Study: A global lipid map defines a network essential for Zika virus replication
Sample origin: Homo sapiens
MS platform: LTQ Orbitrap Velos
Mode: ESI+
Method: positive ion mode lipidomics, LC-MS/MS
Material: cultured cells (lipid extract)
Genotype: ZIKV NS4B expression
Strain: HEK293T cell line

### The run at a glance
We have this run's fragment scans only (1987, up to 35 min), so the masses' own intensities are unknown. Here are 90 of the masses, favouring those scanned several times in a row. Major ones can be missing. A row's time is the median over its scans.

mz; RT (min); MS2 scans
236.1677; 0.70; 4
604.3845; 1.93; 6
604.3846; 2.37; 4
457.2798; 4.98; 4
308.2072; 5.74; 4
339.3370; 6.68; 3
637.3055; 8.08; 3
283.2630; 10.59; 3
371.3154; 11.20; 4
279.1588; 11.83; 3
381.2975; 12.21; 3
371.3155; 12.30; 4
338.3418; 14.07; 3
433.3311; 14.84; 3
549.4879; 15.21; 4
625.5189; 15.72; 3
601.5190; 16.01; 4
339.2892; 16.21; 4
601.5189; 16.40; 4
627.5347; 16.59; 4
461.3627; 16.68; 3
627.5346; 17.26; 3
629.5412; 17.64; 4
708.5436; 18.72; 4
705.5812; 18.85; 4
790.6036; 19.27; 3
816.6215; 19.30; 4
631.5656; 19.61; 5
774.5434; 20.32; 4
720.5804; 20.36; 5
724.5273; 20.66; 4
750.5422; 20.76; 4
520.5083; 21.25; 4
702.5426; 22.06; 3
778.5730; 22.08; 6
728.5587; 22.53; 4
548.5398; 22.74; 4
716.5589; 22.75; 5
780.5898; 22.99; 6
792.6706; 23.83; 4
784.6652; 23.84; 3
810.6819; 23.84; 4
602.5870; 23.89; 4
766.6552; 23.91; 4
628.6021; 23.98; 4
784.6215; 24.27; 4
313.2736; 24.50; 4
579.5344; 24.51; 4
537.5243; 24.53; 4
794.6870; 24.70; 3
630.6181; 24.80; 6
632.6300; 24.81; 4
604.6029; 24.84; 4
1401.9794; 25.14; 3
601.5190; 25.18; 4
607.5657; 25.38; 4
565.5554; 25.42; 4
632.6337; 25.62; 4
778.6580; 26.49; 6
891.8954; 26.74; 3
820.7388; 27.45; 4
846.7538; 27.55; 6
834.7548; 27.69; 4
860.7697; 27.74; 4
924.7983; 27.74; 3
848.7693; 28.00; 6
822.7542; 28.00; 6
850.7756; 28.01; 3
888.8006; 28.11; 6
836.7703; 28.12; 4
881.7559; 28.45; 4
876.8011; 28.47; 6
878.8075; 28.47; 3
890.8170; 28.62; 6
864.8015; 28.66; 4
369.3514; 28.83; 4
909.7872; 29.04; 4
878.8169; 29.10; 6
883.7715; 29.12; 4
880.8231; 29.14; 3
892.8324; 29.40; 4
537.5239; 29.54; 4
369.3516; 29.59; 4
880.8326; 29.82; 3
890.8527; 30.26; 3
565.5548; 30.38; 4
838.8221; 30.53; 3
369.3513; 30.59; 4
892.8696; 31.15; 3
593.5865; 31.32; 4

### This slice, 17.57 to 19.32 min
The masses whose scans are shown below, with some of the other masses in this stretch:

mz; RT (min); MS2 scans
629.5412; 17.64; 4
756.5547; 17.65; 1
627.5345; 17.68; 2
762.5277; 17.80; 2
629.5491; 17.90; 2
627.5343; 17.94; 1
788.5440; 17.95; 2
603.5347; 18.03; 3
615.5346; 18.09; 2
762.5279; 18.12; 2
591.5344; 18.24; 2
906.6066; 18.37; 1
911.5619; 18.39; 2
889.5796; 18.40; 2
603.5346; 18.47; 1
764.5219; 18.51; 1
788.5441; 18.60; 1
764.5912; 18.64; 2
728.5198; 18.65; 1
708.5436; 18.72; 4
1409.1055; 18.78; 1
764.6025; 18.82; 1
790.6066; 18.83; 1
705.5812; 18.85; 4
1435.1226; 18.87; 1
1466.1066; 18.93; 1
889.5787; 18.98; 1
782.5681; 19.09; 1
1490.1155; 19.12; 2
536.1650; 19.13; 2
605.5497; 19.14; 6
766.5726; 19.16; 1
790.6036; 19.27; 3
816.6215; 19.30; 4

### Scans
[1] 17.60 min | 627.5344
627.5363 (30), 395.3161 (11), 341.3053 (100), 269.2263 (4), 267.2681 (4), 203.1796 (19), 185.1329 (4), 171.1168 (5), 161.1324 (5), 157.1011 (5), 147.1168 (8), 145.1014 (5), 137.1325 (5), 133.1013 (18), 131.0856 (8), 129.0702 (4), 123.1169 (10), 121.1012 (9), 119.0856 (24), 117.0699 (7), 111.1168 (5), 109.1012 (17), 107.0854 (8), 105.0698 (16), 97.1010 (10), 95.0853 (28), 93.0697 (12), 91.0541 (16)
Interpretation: Ion formula C41H71O4+; adduct and structure open. Confidence 0.96. Class: Glycerolipids.
Assigned peaks:
  627.5363 precursor
  395.3161 C24H43O4+
  341.3053 C21H41O3+
  269.2263 C20H29+
  267.2681 C18H35O+
  203.1796 C15H23+
  185.1329 C14H17+
  171.1168 C13H15+
  161.1324 C12H17+
  157.1011 C12H13+
  147.1168 C11H15+
  145.1014 C11H13+
  137.1325 C10H17+
  133.1013 C10H13+
  131.0856 C10H11+
  123.1169 C9H15+
  121.1012 C9H13+
  119.0856 C9H11+
  117.0699 C9H9+
  111.1168 C8H15+
  109.1012 C8H13+
  107.0854 C8H11+
  105.0698 C8H9+
  97.1010 C7H13+
  95.0853 C7H11+
  93.0697 C7H9+
  91.0541 C7H7+

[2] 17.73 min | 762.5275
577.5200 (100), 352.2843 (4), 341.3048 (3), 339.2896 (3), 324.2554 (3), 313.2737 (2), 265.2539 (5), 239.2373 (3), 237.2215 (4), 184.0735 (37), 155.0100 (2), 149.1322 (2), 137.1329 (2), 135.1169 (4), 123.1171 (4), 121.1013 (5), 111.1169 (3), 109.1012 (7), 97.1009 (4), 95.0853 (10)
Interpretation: [M+H]+ of PS 34:1, C40H76NO10P (rule-based lipid annotation).
Assigned peaks:
  577.5200 C37H69O4+
  237.2215 C16H29O+
  123.1171 C9H15+
  121.1013 C9H13+
  109.1012 C8H13+
  97.1009 C7H13+
  95.0853 C7H11+

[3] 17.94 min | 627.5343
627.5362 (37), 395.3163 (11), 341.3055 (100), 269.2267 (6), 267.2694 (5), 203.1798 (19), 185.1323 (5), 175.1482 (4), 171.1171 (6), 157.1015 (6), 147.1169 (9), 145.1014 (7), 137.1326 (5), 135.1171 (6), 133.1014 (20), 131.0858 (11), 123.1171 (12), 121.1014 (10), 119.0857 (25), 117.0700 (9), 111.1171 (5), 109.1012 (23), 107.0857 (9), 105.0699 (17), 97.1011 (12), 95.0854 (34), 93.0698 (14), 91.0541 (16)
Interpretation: Ion formula C41H71O4+; adduct and structure open. Confidence 0.96. Class: Glycerolipids.
Assigned peaks:
  627.5362 precursor
  395.3163 C24H43O4+
  341.3055 C21H41O3+
  269.2267 C20H29+
  267.2694 C18H35O+
  203.1798 C15H23+
  185.1323 C14H17+
  175.1482 C13H19+
  171.1171 C13H15+
  157.1015 C12H13+
  147.1169 C11H15+
  145.1014 C11H13+
  137.1326 C10H17+
  135.1171 C10H15+
  133.1014 C10H13+
  131.0858 C10H11+
  123.1171 C9H15+
  121.1014 C9H13+
  119.0857 C9H11+
  117.0700 C9H9+
  111.1171 C8H15+
  109.1012 C8H13+
  107.0857 C8H11+
  105.0699 C8H9+
  97.1011 C7H13+
  95.0854 C7H11+
  93.0698 C7H9+
  91.0541 C7H7+

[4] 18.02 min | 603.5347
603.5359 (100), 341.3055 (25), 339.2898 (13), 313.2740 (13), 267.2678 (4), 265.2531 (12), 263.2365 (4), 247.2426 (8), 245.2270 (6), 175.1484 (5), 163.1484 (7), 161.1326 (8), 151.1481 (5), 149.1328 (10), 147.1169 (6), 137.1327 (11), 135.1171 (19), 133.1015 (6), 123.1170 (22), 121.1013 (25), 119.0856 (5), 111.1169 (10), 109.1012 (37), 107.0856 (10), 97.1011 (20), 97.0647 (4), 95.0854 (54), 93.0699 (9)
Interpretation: Ion formula C39H71O4+; adduct and structure open. Confidence 1.00. Class: Glycerolipids.
Assigned peaks:
  603.5359 precursor
  341.3055 C21H41O3+
  339.2898 C21H39O3+
  313.2740 C19H37O3+
  267.2678 C18H35O+
  265.2531 C18H33O+
  263.2365 C18H31O+
  247.2426 C18H31+
  245.2270 C18H29+
  175.1484 C13H19+
  163.1484 C12H19+
  161.1326 C12H17+
  151.1481 C11H19+
  149.1328 C11H17+
  147.1169 C11H15+
  137.1327 C10H17+
  135.1171 C10H15+
  133.1015 C10H13+
  123.1170 C9H15+
  121.1013 C9H13+
  119.0856 C9H11+
  111.1169 C8H15+
  109.1012 C8H13+
  107.0856 C8H11+
  97.1011 C7H13+
  97.0647 C6H9O+
  95.0854 C7H11+
  93.0699 C7H9+

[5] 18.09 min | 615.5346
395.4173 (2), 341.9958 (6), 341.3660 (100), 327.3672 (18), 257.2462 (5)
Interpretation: Ion formula probably C40H71O4+. A better scan would help confirm this. Some main peaks are unassigned, so the spectrum may be mixed.

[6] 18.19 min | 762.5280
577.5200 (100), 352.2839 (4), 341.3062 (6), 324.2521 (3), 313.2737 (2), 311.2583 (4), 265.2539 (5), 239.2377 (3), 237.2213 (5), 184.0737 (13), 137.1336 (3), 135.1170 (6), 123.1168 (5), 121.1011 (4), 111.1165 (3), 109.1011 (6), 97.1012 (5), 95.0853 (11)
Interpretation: [M+H]+ of PS 34:1, C40H76NO10P (rule-based lipid annotation). Only the total of carbons and double bonds is known.
Assigned peaks:
  577.5200 C37H69O4+
  352.2839 C21H38NO3+
  341.3062 C21H41O3+
  237.2213 C16H29O+
  135.1170 C10H15+
  123.1168 C9H15+
  109.1011 C8H13+
  97.1012 C7H13+
  95.0853 C7H11+

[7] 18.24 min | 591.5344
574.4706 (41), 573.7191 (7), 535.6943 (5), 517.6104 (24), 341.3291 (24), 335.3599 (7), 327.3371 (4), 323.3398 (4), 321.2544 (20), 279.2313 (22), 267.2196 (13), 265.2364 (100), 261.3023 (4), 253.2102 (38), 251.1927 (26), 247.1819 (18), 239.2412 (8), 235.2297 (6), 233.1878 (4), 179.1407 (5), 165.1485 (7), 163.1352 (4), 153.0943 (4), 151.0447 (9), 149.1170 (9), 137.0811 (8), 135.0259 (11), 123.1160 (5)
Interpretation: Ion formula probably C38H71O4+. Some main peaks are unassigned, so the spectrum may be mixed.

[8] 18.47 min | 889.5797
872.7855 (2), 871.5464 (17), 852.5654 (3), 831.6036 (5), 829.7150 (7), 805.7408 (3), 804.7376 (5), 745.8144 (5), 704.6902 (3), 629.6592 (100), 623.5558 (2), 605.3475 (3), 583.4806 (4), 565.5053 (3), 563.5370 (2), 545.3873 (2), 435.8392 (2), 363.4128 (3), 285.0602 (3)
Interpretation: Likely the lipid PI 38:3 (C47H85O13P, [M+H]+). Another ion of the same compound would help confirm this. Confidence 0.73.

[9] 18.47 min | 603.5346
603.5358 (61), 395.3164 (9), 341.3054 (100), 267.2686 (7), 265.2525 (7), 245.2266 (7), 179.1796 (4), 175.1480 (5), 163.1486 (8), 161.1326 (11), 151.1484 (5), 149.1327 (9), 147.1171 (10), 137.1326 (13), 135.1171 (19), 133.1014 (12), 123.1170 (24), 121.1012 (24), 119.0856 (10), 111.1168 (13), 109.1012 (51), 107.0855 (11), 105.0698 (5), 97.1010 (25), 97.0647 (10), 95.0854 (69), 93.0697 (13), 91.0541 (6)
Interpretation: C39H71O4+; most likely C39H72O5 as [M+H-H2O]+. No structure assigned. Confidence 0.89. Class: Glycerolipids.
Assigned peaks:
  603.5358 precursor
  395.3164 C24H43O4+
  341.3054 C21H41O3+
  267.2686 C18H35O+
  265.2525 C18H33O+
  245.2266 C18H29+
  179.1796 C13H23+
  175.1480 C13H19+
  163.1486 C12H19+
  161.1326 C12H17+
  151.1484 C11H19+
  149.1327 C11H17+
  147.1171 C11H15+
  137.1326 C10H17+
  135.1171 C10H15+
  133.1014 C10H13+
  123.1170 C9H15+
  121.1012 C9H13+
  119.0856 C9H11+
  111.1168 C8H15+
  109.1012 C8H13+
  107.0855 C8H11+
  105.0698 C8H9+
  97.1010 C7H13+
  97.0647 C6H9O+
  95.0854 C7H11+
  93.0697 C7H9+
  91.0541 C7H7+

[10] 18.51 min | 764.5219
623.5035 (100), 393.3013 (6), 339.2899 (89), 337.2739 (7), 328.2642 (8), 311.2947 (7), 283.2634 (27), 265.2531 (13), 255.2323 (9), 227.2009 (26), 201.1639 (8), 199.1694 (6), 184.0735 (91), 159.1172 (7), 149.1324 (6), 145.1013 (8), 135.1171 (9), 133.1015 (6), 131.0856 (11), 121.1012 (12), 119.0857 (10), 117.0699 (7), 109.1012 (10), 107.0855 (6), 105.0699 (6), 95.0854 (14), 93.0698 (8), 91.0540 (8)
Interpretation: Ion formula C43H75NO8P+; adduct and structure open. Confidence 1.00. Class: Glycerophospholipids.
Assigned peaks:
  623.5035 C41H67O4+
  393.3013 C24H41O4+
  339.2899 C21H39O3+
  337.2739 C21H37O3+
  328.2642 C22H34NO+
  311.2947 C20H39O2+
  283.2634 C18H35O2+
  265.2531 C18H33O+
  255.2323 C16H31O2+
  227.2009 C14H27O2+
  201.1639 C15H21+
  199.1694 C12H23O2+
  184.0735 C5H15NO4P+
  159.1172 C12H15+
  149.1324 C11H17+
  145.1013 C11H13+
  135.1171 C10H15+
  133.1015 C10H13+
  131.0856 C10H11+
  121.1012 C9H13+
  119.0857 C9H11+
  117.0699 C9H9+
  109.1012 C8H13+
  107.0855 C8H11+
  105.0699 C8H9+
  95.0854 C7H11+
  93.0698 C7H9+
  91.0540 C7H7+

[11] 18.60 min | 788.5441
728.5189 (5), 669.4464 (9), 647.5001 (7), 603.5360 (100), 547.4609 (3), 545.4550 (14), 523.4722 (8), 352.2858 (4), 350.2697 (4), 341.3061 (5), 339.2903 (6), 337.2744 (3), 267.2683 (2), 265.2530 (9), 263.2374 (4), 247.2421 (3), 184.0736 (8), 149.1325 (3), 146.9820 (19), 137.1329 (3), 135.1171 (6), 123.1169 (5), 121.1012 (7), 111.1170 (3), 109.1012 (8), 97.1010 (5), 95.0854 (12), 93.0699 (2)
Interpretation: Ion formula C42H79NO10P+; adduct and structure open. Confidence 0.99. Class: Glycerophospholipids.
Assigned peaks:
  647.5001 C36H72O7P+
  603.5360 C39H71O4+
  523.4722 C33H63O4+
  341.3061 C21H41O3+
  339.2903 C21H39O3+
  265.2530 C18H33O+
  263.2374 C18H31O+
  184.0736 C5H15NO4P+
  135.1171 C10H15+
  123.1169 C9H15+
  121.1012 C9H13+
  109.1012 C8H13+
  97.1010 C7H13+
  95.0854 C7H11+

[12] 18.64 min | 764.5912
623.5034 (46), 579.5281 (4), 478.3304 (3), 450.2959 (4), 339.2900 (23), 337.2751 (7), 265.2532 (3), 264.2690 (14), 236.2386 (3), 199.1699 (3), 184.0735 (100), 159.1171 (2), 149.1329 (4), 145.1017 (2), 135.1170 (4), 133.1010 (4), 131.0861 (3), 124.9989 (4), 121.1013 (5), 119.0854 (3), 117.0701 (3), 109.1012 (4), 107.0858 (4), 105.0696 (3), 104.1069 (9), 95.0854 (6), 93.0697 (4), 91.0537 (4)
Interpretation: Low-mass fragments fit 121.1013 C9H13+, 104.1069 C5H14NO+, 95.0854 C7H11+.

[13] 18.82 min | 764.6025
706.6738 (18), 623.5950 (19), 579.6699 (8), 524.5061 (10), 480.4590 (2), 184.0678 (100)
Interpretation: Ion formula probably C45H82NO8+. Some main peaks are unassigned, so the spectrum may be mixed.

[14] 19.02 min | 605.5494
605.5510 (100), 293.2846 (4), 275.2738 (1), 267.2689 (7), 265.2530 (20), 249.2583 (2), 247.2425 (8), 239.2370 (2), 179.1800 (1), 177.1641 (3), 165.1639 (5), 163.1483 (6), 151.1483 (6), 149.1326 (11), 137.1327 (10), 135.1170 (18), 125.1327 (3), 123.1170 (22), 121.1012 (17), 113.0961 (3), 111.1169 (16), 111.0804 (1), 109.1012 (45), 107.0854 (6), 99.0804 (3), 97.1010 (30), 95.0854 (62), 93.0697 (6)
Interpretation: C39H73O4+; most likely C39H74O5 as [M+H-H2O]+. No structure assigned. Confidence 0.95.
Assigned peaks:
  605.5510 precursor
  293.2846 C20H37O+
  267.2689 C18H35O+
  265.2530 C18H33O+
  247.2425 C18H31+
  177.1641 C13H21+
  165.1639 C12H21+
  163.1483 C12H19+
  151.1483 C11H19+
  149.1326 C11H17+
  137.1327 C10H17+
  135.1170 C10H15+
  125.1327 C9H17+
  123.1170 C9H15+
  121.1012 C9H13+
  113.0961 C7H13O+
  111.1169 C8H15+
  109.1012 C8H13+
  107.0854 C8H11+
  99.0804 C6H11O+
  97.1010 C7H13+
  95.0854 C7H11+
  93.0697 C7H9+

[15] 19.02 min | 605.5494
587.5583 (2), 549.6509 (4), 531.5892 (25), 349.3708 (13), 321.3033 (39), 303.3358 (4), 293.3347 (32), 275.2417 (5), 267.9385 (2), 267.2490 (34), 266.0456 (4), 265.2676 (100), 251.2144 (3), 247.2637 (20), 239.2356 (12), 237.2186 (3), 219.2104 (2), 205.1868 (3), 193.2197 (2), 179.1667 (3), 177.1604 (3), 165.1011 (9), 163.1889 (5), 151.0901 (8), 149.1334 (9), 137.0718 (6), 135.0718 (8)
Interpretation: Ion formula probably C39H73O4+. Some main peaks are unassigned, so the spectrum may be mixed.

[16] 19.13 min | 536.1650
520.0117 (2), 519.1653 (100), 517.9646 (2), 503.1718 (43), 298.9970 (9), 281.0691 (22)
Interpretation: Likely siloxane background ion. A better scan would help confirm this. Confidence 0.93.

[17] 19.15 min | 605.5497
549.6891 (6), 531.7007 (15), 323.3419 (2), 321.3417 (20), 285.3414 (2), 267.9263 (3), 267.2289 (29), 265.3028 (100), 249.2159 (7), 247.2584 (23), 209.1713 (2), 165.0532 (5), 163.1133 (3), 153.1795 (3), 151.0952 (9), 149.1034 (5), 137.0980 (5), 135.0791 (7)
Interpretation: Ion formula C39H73O4+; adduct and structure open. A better scan would help confirm this. Some main peaks are unassigned, so the spectrum may be mixed.

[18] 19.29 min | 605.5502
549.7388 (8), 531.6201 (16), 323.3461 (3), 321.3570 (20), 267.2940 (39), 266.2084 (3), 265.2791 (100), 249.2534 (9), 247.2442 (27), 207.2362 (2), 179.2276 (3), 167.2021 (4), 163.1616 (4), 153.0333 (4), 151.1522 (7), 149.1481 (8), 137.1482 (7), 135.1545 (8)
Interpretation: Ion formula probably C39H73O4+. Some main peaks are unassigned, so the spectrum may be mixed.

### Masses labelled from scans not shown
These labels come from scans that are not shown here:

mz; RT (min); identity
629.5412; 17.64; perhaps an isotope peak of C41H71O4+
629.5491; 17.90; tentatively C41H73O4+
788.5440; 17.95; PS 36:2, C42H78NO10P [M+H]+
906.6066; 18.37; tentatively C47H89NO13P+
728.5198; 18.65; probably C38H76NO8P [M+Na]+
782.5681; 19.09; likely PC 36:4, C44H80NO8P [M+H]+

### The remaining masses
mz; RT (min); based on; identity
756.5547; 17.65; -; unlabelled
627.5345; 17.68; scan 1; C41H71O4+
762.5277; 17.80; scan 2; PS 34:1, C40H76NO10P [M+H]+
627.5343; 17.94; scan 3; C41H71O4+
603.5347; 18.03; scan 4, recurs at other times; C39H71O4+ (perhaps background, or a peak's tail)
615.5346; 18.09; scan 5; tentatively C40H71O4+ (the spectrum may be mixed)
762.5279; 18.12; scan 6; PS 34:1, C40H76NO10P [M+H]+
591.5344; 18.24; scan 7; tentatively C38H71O4+ (the spectrum may be mixed)
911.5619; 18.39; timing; probably [M+Na]+ of the molecule that gives 889.5796 (likely PI 38:3)
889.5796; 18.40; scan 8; likely PI 38:3, C47H85O13P [M+H]+
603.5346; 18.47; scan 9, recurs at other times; probably C39H72O5 [M+H-H2O]+ (perhaps background, or a peak's tail)
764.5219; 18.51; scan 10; C43H75NO8P+
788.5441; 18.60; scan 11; C42H79NO10P+
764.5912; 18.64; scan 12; unlabelled
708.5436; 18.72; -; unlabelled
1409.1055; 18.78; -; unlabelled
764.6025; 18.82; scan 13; tentatively C45H82NO8+ (the spectrum may be mixed)
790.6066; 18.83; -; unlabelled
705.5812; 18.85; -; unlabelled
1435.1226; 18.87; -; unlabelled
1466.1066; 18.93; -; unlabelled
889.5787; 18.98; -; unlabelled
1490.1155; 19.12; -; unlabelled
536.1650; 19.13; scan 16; probably a siloxane background ion
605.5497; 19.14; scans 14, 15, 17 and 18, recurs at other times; probably C39H74O5 [M+H-H2O]+ (perhaps background, or a peak's tail)
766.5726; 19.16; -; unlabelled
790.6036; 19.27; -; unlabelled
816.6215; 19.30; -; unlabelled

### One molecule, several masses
- At 18.40 min, 2 masses probably come from one molecule, likely PI 38:3 (C47H85O13P): 889.5796 [M+H]+ and 911.5619 [M+Na]+.